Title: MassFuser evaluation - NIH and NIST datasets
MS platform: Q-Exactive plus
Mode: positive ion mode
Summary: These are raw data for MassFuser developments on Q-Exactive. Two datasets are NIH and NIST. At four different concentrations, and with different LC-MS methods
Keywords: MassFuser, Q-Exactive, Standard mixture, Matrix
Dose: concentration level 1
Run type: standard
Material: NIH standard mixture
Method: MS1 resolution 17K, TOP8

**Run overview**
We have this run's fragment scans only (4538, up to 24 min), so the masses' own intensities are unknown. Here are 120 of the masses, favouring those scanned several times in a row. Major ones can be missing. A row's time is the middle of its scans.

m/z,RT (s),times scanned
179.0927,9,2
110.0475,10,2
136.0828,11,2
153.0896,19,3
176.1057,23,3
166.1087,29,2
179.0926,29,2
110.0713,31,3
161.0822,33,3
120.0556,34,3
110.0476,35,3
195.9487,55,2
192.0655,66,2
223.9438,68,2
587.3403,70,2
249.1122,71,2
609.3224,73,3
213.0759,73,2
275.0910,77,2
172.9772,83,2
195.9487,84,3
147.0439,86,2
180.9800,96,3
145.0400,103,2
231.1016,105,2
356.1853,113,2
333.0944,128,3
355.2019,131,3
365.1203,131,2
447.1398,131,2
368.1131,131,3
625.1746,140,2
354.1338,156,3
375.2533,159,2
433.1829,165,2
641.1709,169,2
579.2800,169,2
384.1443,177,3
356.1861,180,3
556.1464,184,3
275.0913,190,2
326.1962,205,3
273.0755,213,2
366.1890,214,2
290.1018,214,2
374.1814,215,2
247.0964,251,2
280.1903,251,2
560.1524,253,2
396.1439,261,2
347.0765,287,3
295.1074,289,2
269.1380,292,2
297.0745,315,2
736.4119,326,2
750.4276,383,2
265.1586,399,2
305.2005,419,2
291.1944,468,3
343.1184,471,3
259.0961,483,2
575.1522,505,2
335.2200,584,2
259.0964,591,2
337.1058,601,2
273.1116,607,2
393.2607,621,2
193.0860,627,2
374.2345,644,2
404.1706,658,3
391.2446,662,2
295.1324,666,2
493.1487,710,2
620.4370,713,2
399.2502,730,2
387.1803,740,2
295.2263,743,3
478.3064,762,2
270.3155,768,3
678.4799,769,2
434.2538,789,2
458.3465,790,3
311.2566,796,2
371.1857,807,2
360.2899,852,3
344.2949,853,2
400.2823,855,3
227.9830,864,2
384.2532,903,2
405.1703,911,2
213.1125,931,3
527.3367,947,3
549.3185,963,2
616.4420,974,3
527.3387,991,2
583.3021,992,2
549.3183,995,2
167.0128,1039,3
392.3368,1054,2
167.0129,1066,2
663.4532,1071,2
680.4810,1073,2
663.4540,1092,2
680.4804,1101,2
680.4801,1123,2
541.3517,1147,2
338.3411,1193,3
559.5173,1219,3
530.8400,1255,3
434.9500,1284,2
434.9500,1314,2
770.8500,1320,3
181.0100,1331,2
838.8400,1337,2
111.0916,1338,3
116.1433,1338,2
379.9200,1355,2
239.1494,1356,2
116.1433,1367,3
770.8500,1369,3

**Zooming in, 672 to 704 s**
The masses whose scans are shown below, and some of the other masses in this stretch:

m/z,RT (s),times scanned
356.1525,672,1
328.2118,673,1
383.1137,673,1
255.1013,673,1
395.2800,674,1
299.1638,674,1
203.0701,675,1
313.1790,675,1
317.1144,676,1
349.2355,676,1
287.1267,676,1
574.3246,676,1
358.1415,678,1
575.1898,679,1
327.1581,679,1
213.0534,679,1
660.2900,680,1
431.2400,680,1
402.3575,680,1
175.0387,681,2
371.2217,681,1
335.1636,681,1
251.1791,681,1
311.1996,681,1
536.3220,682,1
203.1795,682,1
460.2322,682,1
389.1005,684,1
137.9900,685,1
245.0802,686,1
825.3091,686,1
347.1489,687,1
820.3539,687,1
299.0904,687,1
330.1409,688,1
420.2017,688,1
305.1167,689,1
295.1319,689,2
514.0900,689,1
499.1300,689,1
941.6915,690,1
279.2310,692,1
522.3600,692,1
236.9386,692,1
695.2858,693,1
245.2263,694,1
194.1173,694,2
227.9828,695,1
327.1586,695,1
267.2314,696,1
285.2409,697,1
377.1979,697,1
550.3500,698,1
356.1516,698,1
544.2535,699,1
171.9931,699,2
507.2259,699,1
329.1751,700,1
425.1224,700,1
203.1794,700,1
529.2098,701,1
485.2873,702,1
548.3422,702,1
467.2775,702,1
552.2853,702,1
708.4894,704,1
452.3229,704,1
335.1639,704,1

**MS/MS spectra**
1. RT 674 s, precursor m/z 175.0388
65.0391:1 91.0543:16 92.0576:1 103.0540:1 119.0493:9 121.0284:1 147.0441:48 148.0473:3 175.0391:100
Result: Ion formula C10H7O3+; adduct and structure open.
Peak formulas, by exact mass:
91.0543 C7H7+
119.0493 C8H7O+
147.0441 C9H7O2+
175.0391 C10H7O3+ precursor

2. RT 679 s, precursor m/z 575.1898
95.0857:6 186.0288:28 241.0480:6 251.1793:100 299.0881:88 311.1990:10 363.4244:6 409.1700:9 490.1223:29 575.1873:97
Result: Candidate ion formulas, none certain: C25H36O13P+ 0.19. By mass alone: 95.0857 C7H11+.

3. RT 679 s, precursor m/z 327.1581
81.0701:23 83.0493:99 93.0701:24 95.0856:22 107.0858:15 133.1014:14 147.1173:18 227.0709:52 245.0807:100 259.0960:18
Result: Candidate ion formulas, none certain: C20H23O4+ 0.52. Under C20H23O4+: fragments: 259.0960 C15H15O4+, 245.0807 C14H13O4+, 227.0709 C14H11O3+, 147.1173 C11H15+, 133.1014 C10H13+, 107.0858 C8H11+, 95.0856 C7H11+, 93.0701 C7H9+, 83.0493 C5H7O+, 81.0701 C6H9+. Neutral losses: C5H8 to 259.0960.

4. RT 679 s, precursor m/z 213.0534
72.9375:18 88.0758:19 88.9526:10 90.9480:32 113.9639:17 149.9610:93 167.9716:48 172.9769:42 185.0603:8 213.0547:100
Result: By mass alone: 88.0758 C4H10NO+.

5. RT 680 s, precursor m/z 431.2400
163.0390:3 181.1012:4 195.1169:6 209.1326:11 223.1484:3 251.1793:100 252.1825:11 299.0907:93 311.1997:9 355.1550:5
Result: No annotation.

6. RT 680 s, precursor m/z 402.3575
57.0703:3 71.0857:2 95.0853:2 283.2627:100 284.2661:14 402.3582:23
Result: [M]+ of C23H48NO4; probably 2-hexadecanoyloxyethyl-bis(2-hydroxyethyl)-methylazanium, CCCCCCCCCCCCCCCC(=O)OCC[N+](C)(CCO)CCO or a near isomer.
Peak formulas, by exact mass:
283.2627 C18H35O2+
402.3582 C23H48NO4+ precursor

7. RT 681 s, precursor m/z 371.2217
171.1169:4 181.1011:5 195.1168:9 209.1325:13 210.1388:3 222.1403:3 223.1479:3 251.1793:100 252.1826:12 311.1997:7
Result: Ion formula C23H31O4+; adduct and structure open. Class: Prenol lipids.
Peak formulas, by exact mass:
171.1169 C13H15+
181.1011 C14H13+
195.1168 C15H15+
209.1325 C16H17+
251.1793 C19H23+
311.1997 C21H27O2+

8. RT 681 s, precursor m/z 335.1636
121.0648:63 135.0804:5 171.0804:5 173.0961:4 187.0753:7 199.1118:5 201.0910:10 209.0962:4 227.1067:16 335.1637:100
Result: Likely formula C22H22O3 ([M+H]+, ion C22H23O3+).
Peak formulas, by exact mass:
121.0648 C8H9O+
135.0804 C9H11O+
171.0804 C12H11O+
173.0961 C12H13O+
187.0753 C12H11O2+
199.1118 C14H15O+
201.0910 C13H13O2+
209.0962 C15H13O+
227.1067 C15H15O2+
335.1637 C22H23O3+ precursor
Possible structures for C22H22O3 [M+H]+ (probability):
COc1ccc(C=CC2=CC(=O)CC(c3ccc(OC)cc3)C2)cc1 (in silico) (0.13)
2,3-bis[(4-methoxyphenyl)methylidene]cyclohexan-1-one, COc1ccc(C=C2CCCC(=O)C2=Cc2ccc(OC)cc2)cc1 (0.13)
2,6-bis[(4-methoxyphenyl)methylidene]cyclohexan-1-one, COc1ccc(C=C2CCCC(=Cc3ccc(OC)cc3)C2=O)cc1 (0.08)
not listed (0.66)

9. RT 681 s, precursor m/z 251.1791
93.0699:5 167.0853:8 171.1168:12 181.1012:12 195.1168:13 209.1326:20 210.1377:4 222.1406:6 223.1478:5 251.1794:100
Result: Ion formula C19H23+; adduct and structure open.
Peak formulas, by exact mass:
93.0699 C7H9+
167.0853 C13H11+
171.1168 C13H15+
181.1012 C14H13+
195.1168 C15H15+
209.1326 C16H17+
222.1406 C17H18+•
223.1478 C17H19+
251.1794 C19H23+ precursor

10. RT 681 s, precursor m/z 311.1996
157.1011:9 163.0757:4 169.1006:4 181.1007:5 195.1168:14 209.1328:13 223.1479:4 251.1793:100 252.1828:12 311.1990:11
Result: Ion formula C21H27O2+; adduct and structure open. Class: Prenol lipids.
Peak formulas, by exact mass:
157.1011 C12H13+
163.0757 C10H11O2+
169.1006 C13H13+
181.1007 C14H13+
195.1168 C15H15+
209.1328 C16H17+
223.1479 C17H19+
251.1793 C19H23+
311.1990 C21H27O2+ precursor

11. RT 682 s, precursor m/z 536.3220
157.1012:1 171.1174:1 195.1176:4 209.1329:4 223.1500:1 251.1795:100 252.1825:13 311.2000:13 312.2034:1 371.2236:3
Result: Likely formula C29H42O8 ([M+NH4]+, ion C29H46NO8+).
Peak formulas, by exact mass:
209.1329 C16H17+
251.1795 C19H23+
311.2000 C21H27O2+

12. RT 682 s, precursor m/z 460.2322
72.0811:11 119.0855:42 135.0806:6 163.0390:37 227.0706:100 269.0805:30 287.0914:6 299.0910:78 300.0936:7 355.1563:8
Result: Candidate ion formulas, none certain: C25H34NO7+ 0.69. Under C25H34NO7+: fragments: 299.0910 C17H15O5+, 287.0914 C16H15O5+, 269.0805 C16H13O4+, 227.0706 C14H11O3+, 163.0390 C9H7O3+, 135.0806 C9H11O+, 119.0855 C9H11+.

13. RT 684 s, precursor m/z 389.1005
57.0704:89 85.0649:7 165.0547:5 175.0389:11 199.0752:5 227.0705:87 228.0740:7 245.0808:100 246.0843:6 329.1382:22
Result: Candidate ion formulas, none certain: C15H21N2O8S+ 0.27; C23H17O6+ 0.10. By mass alone: 85.0649 C5H9O+, 57.0704 C4H9+.

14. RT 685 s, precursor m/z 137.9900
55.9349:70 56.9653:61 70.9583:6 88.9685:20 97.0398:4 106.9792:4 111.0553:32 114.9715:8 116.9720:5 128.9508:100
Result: Reads as inorganic or metal-containing ion.

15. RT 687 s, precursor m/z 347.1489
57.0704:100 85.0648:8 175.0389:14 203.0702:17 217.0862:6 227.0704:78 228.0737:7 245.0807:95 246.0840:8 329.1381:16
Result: Ion formula C19H23O6+; adduct and structure open.
Peak formulas, by exact mass:
57.0704 C4H9+
85.0648 C5H9O+
175.0389 C10H7O3+
203.0702 C12H11O3+
217.0862 C13H13O3+
227.0704 C14H11O3+
245.0807 C14H13O4+
329.1381 C19H21O5+

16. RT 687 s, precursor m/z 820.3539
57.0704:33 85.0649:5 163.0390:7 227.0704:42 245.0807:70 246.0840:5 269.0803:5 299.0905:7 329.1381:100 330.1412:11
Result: By mass alone: 85.0649 C5H9O+, 57.0704 C4H9+.

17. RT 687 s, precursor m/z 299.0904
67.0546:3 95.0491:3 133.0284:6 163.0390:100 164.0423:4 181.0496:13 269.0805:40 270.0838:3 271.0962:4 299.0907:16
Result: Ion formula C17H15O5+; adduct and structure open.
Peak formulas, by exact mass:
133.0284 C8H5O2+
163.0390 C9H7O3+
181.0496 C9H9O4+
269.0805 C16H13O4+
271.0962 C16H15O4+
299.0907 C17H15O5+ precursor

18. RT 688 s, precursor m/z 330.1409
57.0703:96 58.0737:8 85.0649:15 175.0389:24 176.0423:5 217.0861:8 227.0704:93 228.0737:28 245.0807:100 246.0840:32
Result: Probably not a sample metabolite as such: calcium adduct ion, CaC14H28NO3S+.

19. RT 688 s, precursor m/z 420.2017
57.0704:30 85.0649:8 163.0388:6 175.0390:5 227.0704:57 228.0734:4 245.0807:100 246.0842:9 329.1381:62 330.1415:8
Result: Likely formula C22H26O7 ([M+NH4]+, ion C22H30NO7+).
Peak formulas, by exact mass:
57.0704 C4H9+
85.0649 C5H9O+
163.0388 C9H7O3+
175.0390 C10H7O3+
227.0704 C14H11O3+
245.0807 C14H13O4+
329.1381 C19H21O5+

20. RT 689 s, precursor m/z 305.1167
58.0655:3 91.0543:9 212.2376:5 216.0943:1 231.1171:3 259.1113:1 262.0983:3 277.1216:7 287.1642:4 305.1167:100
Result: Best ion formula, uncertain: C20H17O3+.
Peak formulas, by exact mass:
91.0543 C7H7+
216.0943 C17H12+•
231.1171 C18H15+
259.1113 C19H15O+
262.0983 C18H14O2+•
277.1216 C19H17O2+
305.1167 C20H17O3+ precursor

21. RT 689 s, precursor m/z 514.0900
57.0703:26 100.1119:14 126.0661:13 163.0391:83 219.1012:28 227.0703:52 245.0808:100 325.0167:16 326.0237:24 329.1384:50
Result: By mass alone: 126.0661 C5H8N3O+, 100.1119 C6H14N+, 57.0703 C4H9+.

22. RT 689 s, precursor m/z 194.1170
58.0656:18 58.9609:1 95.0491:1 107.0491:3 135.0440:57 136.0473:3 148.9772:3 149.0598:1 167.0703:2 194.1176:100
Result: [M]+ of C11H16NO2; best candidate, uncertain: (4-carboxyphenyl)methyl-trimethylazanium, C[N+](C)(C)Cc1ccc(C(=O)O)cc1.
Peak formulas, by exact mass:
58.0656 C3H8N+
107.0491 C7H7O+
135.0440 C8H7O2+
194.1176 C11H16NO2+ precursor
Possible structures for C11H16NO2 [M]+ (probability):
(4-carboxyphenyl)methyl-trimethylazanium, C[N+](C)(C)Cc1ccc(C(=O)O)cc1 (0.57)
(3-carboxyphenyl)methyl-trimethylazanium, C[N+](C)(C)Cc1cccc(C(=O)O)c1 (0.06)
not listed (0.37)

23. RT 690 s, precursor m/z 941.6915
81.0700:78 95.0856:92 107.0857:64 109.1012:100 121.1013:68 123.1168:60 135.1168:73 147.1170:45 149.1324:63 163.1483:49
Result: Best ion formula, uncertain: C53H97O13+.
Peak formulas, by exact mass:
81.0700 C6H9+
95.0856 C7H11+
107.0857 C8H11+
109.1012 C8H13+
121.1013 C9H13+
123.1168 C9H15+
135.1168 C10H15+
147.1170 C11H15+
149.1324 C11H17+
163.1483 C12H19+

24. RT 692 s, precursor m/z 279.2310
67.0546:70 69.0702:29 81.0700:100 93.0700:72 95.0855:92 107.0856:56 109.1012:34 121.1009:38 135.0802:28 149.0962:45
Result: Ion formula C18H31O2+; adduct and structure open. Class: Fatty Acyls.
Peak formulas, by exact mass:
67.0546 C5H7+
69.0702 C5H9+
81.0700 C6H9+
93.0700 C7H9+
95.0855 C7H11+
107.0856 C8H11+
109.1012 C8H13+
121.1009 C9H13+
135.0802 C9H11O+
149.0962 C10H13O+

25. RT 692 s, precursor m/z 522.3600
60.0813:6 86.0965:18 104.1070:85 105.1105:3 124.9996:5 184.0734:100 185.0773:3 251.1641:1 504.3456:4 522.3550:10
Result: Candidate ion formulas, none certain: C33H48NO4+ 0.48. By mass alone: 104.1070 C5H14NO+, 86.0965 C5H12N+, 60.0813 C3H10N+. Often a marker: 104.1070 (choline); isomers are possible.

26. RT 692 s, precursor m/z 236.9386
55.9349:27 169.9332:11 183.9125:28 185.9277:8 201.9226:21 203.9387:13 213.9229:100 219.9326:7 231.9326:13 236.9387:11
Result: Reads as inorganic or metal-containing ion.

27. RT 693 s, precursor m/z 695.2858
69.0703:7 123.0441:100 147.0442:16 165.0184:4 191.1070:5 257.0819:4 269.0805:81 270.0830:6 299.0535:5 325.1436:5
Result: By mass alone: 123.0441 C7H7O2+, 69.0703 C5H9+.

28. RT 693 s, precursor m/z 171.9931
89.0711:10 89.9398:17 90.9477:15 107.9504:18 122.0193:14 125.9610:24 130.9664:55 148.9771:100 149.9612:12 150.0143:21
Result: Reads as inorganic or metal-containing ion.

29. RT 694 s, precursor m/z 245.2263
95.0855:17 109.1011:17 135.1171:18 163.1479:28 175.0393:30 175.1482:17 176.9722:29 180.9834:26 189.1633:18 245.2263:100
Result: Best ion formula, uncertain: C18H29+.
Peak formulas, by exact mass:
95.0855 C7H11+
109.1011 C8H13+
135.1171 C10H15+
163.1479 C12H19+
175.1482 C13H19+
189.1633 C14H21+
245.2263 C18H29+ precursor

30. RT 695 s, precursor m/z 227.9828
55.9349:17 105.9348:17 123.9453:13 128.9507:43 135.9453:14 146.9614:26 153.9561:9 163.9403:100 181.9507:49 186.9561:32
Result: Reads as inorganic or metal-containing ion.

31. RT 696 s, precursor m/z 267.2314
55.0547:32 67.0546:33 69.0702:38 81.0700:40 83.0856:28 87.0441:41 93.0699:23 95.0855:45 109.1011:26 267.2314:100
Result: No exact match. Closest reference: FA 18:1 ([M+H-H2O]+ 265.2526), shifted by +1.9793 (+O -CH2). Ion formula C17H31O2+. Treat the relationship as a lead only.
Peak formulas, by exact mass:
55.0547 C4H7+
67.0546 C5H7+
69.0702 C5H9+
81.0700 C6H9+
83.0856 C6H11+
87.0441 C4H7O2+
93.0699 C7H9+
95.0855 C7H11+
109.1011 C8H13+
267.2314 C17H31O2+ precursor

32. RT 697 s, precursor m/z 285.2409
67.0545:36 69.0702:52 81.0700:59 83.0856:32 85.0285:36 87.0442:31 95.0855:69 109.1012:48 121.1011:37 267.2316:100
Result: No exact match. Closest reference: FA 18:2;O ([M+H]+ 297.2424), shifted by -12.0000 (-C). Ion C17H33O3+, neutral C17H32O3. The scaffold is a hypothesis.
Peak formulas, by exact mass:
67.0545 C5H7+
69.0702 C5H9+
81.0700 C6H9+
83.0856 C6H11+
95.0855 C7H11+
109.1012 C8H13+
121.1011 C9H13+
267.2316 C17H31O2+

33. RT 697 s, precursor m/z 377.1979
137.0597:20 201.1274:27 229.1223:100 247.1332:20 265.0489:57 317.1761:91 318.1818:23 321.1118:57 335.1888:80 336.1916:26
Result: Best ion formula, uncertain: C21H29O6+.
Peak formulas, by exact mass:
137.0597 C8H9O2+
201.1274 C14H17O+
229.1223 C15H17O2+
247.1332 C15H19O3+
317.1761 C19H25O4+

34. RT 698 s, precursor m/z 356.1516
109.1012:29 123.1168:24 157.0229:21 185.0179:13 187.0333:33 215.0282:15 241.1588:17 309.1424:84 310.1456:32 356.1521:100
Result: By mass alone: 123.1168 C9H15+, 109.1012 C8H13+.

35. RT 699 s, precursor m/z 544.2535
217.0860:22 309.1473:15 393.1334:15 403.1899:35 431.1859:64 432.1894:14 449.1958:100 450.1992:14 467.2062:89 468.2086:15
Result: Likely formula C29H34O9 ([M+NH4]+, ion C29H38NO9+).
Peak formulas, by exact mass:
217.0860 C13H13O3+
309.1473 C20H21O3+
403.1899 C26H27O4+
431.1859 C27H27O5+
449.1958 C27H29O6+
467.2062 C27H31O7+

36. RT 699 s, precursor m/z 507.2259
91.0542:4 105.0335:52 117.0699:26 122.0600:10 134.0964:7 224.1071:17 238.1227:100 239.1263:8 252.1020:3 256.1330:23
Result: Asperphenamate, C32H30N2O4, [M+H]+, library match (level 2). SMILES O=C(NC(COC(=O)C(Cc1ccccc1)NC(=O)c1ccccc1)Cc1ccccc1)c1ccccc1 Stereochemistry is not determined.
Peak formulas, by exact mass:
105.0335 C7H5O+ benzoyl
117.0699 C9H9+
122.0600 C7H8NO+
134.0964 C9H12N+
224.1071 C15H14NO+
238.1227 C16H16NO+
252.1020 C16H14NO2+
256.1330 C16H18NO2+

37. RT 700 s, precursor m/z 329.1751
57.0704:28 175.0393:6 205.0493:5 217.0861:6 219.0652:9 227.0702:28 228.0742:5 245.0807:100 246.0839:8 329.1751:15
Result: Likely formula C20H24O4 ([M+H]+, ion C20H25O4+). Class: Coumarins and derivatives.
Peak formulas, by exact mass:
57.0704 C4H9+
175.0393 C10H7O3+
205.0493 C11H9O4+
217.0861 C13H13O3+
219.0652 C12H11O4+
227.0702 C14H11O3+
245.0807 C14H13O4+
329.1751 C20H25O4+ precursor

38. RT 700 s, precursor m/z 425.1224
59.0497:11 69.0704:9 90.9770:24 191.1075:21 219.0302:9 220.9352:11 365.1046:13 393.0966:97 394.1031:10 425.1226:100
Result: Best ion formula, uncertain: C23H21O8+. This scan alone may not settle the call.
Peak formulas, by exact mass:
59.0497 C3H7O+
69.0704 C5H9+
191.1075 C12H15O2+
393.0966 C22H17O7+
394.1031 C22H18O7+•
425.1226 C23H21O8+ precursor

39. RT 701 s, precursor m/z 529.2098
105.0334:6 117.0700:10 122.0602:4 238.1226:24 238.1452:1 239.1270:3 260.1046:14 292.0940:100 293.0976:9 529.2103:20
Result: Appears at about the same time as scan 36, and together they fit one molecule, C32H30N2O4, as [M+H]+ there and [M+Na]+ here. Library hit: Asperphenamate; C32H30N2O4; [M+Na]+; O=C(NC(COC(=O)C(Cc1ccccc1)NC(=O)c1ccccc1)Cc1ccccc1)c1ccccc1. Stereochemistry is not determined.
Peak formulas, by exact mass:
105.0334 C7H5O+ benzoyl
117.0700 C9H9+
122.0602 C7H8NO+
238.1226 C16H16NO+
260.1046 C16H15NNaO+
292.0940 C16H15NNaO3+
529.2103 C32H30N2NaO4+ precursor

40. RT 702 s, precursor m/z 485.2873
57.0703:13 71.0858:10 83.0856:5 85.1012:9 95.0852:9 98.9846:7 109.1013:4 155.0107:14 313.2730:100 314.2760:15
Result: Tentative: LPG 16:0 (C22H45O9P, [M+H]+).
Peak formulas, by exact mass:
109.1013 C8H13+
155.0107 C3H8O5P+
313.2730 C19H37O3+

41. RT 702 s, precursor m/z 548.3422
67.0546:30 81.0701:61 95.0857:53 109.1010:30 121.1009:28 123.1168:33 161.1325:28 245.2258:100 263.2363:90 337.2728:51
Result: Likely formula C27H46O10 ([M+NH4]+, ion C27H50NO10+).
Peak formulas, by exact mass:
67.0546 C5H7+
81.0701 C6H9+
95.0857 C7H11+
109.1010 C8H13+
121.1009 C9H13+
123.1168 C9H15+
161.1325 C12H17+
245.2258 C18H29+
263.2363 C18H31O+
337.2728 C21H37O3+

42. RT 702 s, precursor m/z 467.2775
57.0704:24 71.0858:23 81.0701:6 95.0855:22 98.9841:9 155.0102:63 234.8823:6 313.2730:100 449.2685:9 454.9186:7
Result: Appears at about the same time as scan 40, and the two masses fit one molecule, C22H45O9P, as [M+H]+ there and [M+H-H2O]+ here. The ion is then C22H44O8P+.
Peak formulas, by exact mass:
57.0704 C4H9+
71.0858 C5H11+
81.0701 C6H9+
95.0855 C7H11+
98.9841 H4O4P+
155.0102 C3H8O5P+
313.2730 C19H37O3+
449.2685 C22H42O7P+

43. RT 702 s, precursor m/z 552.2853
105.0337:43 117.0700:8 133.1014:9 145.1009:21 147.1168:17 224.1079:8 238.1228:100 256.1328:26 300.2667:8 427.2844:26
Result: Likely formula C34H34N2O4 ([M+NH4]+, ion C34H38N3O4+).
Peak formulas, by exact mass:
105.0337 C7H5O+
117.0700 C9H9+
133.1014 C10H13+
145.1009 C11H13+
147.1168 C11H15+
224.1079 C15H14NO+
238.1228 C16H16NO+
256.1328 C16H18NO2+
Possible structures for C34H34N2O4 [M+NH4]+ (probability):
O=C(NC(COC(=O)C(CCCc1ccccc1)NC(=O)c1ccccc1)Cc1ccccc1)c1ccccc1 (in silico) (0.14)
not listed (0.86)

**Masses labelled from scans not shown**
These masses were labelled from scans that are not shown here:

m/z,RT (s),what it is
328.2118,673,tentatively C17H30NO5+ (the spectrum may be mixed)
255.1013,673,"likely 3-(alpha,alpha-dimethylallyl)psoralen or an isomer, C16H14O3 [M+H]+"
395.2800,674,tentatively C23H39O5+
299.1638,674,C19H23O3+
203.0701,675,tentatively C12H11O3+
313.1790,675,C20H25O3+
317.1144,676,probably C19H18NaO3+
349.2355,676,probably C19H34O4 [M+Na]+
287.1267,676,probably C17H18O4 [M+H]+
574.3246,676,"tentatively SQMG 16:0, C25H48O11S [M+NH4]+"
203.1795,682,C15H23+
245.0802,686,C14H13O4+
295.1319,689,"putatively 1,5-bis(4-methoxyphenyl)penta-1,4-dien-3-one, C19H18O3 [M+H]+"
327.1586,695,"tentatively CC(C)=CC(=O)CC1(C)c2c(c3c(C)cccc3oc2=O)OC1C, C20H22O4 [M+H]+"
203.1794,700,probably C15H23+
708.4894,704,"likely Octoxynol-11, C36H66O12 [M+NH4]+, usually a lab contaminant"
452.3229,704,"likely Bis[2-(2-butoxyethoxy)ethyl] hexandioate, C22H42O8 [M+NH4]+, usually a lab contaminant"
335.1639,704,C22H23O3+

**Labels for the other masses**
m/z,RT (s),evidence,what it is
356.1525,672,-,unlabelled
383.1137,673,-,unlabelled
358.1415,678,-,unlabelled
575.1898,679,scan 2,unlabelled
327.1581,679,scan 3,unlabelled
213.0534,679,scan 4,unlabelled
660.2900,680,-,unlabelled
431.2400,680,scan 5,unlabelled
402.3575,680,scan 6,"likely 2-hexadecanoyloxyethyl-bis(2-hydroxyethyl)-methylazanium or an isomer, C23H48NO4 [M]+, usually a lab contaminant"
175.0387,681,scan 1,C10H7O3+
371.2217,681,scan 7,C23H31O4+
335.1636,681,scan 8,probably C22H22O3 [M+H]+
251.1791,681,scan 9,C19H23+
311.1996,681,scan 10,C21H27O2+
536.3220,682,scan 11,probably C29H42O8 [M+NH4]+
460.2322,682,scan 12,unlabelled
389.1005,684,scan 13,unlabelled
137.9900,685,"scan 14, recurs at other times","probably an inorganic or metal-containing ion (perhaps background, or a peak's tail)"
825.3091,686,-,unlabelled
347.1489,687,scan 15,C19H23O6+
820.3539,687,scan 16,unlabelled
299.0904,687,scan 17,C17H15O5+
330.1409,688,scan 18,probably a calcium adduct ion
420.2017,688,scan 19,probably C22H26O7 [M+NH4]+
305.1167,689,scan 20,tentatively C20H17O3+
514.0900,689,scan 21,unlabelled
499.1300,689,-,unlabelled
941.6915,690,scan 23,tentatively C53H97O13+
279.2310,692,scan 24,C18H31O2+
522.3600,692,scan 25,unlabelled
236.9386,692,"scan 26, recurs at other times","probably an inorganic or metal-containing ion (perhaps background, or a peak's tail)"
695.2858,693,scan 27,unlabelled
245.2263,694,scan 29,tentatively C18H29+
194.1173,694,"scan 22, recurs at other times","tentatively (4-carboxyphenyl)methyl-trimethylazanium, C11H16NO2 [M]+, usually a lab contaminant (perhaps background, or a peak's tail)"
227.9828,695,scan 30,probably an inorganic or metal-containing ion
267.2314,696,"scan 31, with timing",probably [M+H-H2O]+ of the molecule that gives 285.2409 (C17H32O3)
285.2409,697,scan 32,probably C17H32O3 [M+H]+
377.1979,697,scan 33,tentatively C21H29O6+
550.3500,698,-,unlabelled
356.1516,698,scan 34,unlabelled
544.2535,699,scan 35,probably C29H34O9 [M+NH4]+
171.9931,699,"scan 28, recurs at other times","probably an inorganic or metal-containing ion (perhaps background, or a peak's tail)"
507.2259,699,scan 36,"putatively Asperphenamate, C32H30N2O4 [M+H]+"
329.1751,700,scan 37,probably C20H24O4 [M+H]+
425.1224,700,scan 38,tentatively C23H21O8+
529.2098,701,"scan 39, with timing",probably [M+Na]+ of the molecule that gives 507.2259 (putatively Asperphenamate)
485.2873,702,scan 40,"tentatively LPG 16:0 or an isomer, C22H45O9P [M+H]+"
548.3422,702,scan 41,probably C27H46O10 [M+NH4]+
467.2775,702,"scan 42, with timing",probably [M+H-H2O]+ of the molecule that gives 485.2873 (tentatively LPG 16:0 or an isomer)
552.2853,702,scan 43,probably C34H34N2O4 [M+NH4]+

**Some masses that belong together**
- At 697 s, 2 masses probably come from one molecule, C17H32O3: 285.2409 [M+H]+ and 267.2314 [M+H-H2O]+.
- At 699 s, 2 masses probably come from one molecule, putatively Asperphenamate (C32H30N2O4): 507.2259 [M+H]+ and 529.2098 [M+Na]+.
- At 702 s, 2 masses probably come from one molecule, tentatively LPG 16:0 or an isomer (C22H45O9P): 485.2873 [M+H]+ and 467.2775 [M+H-H2O]+.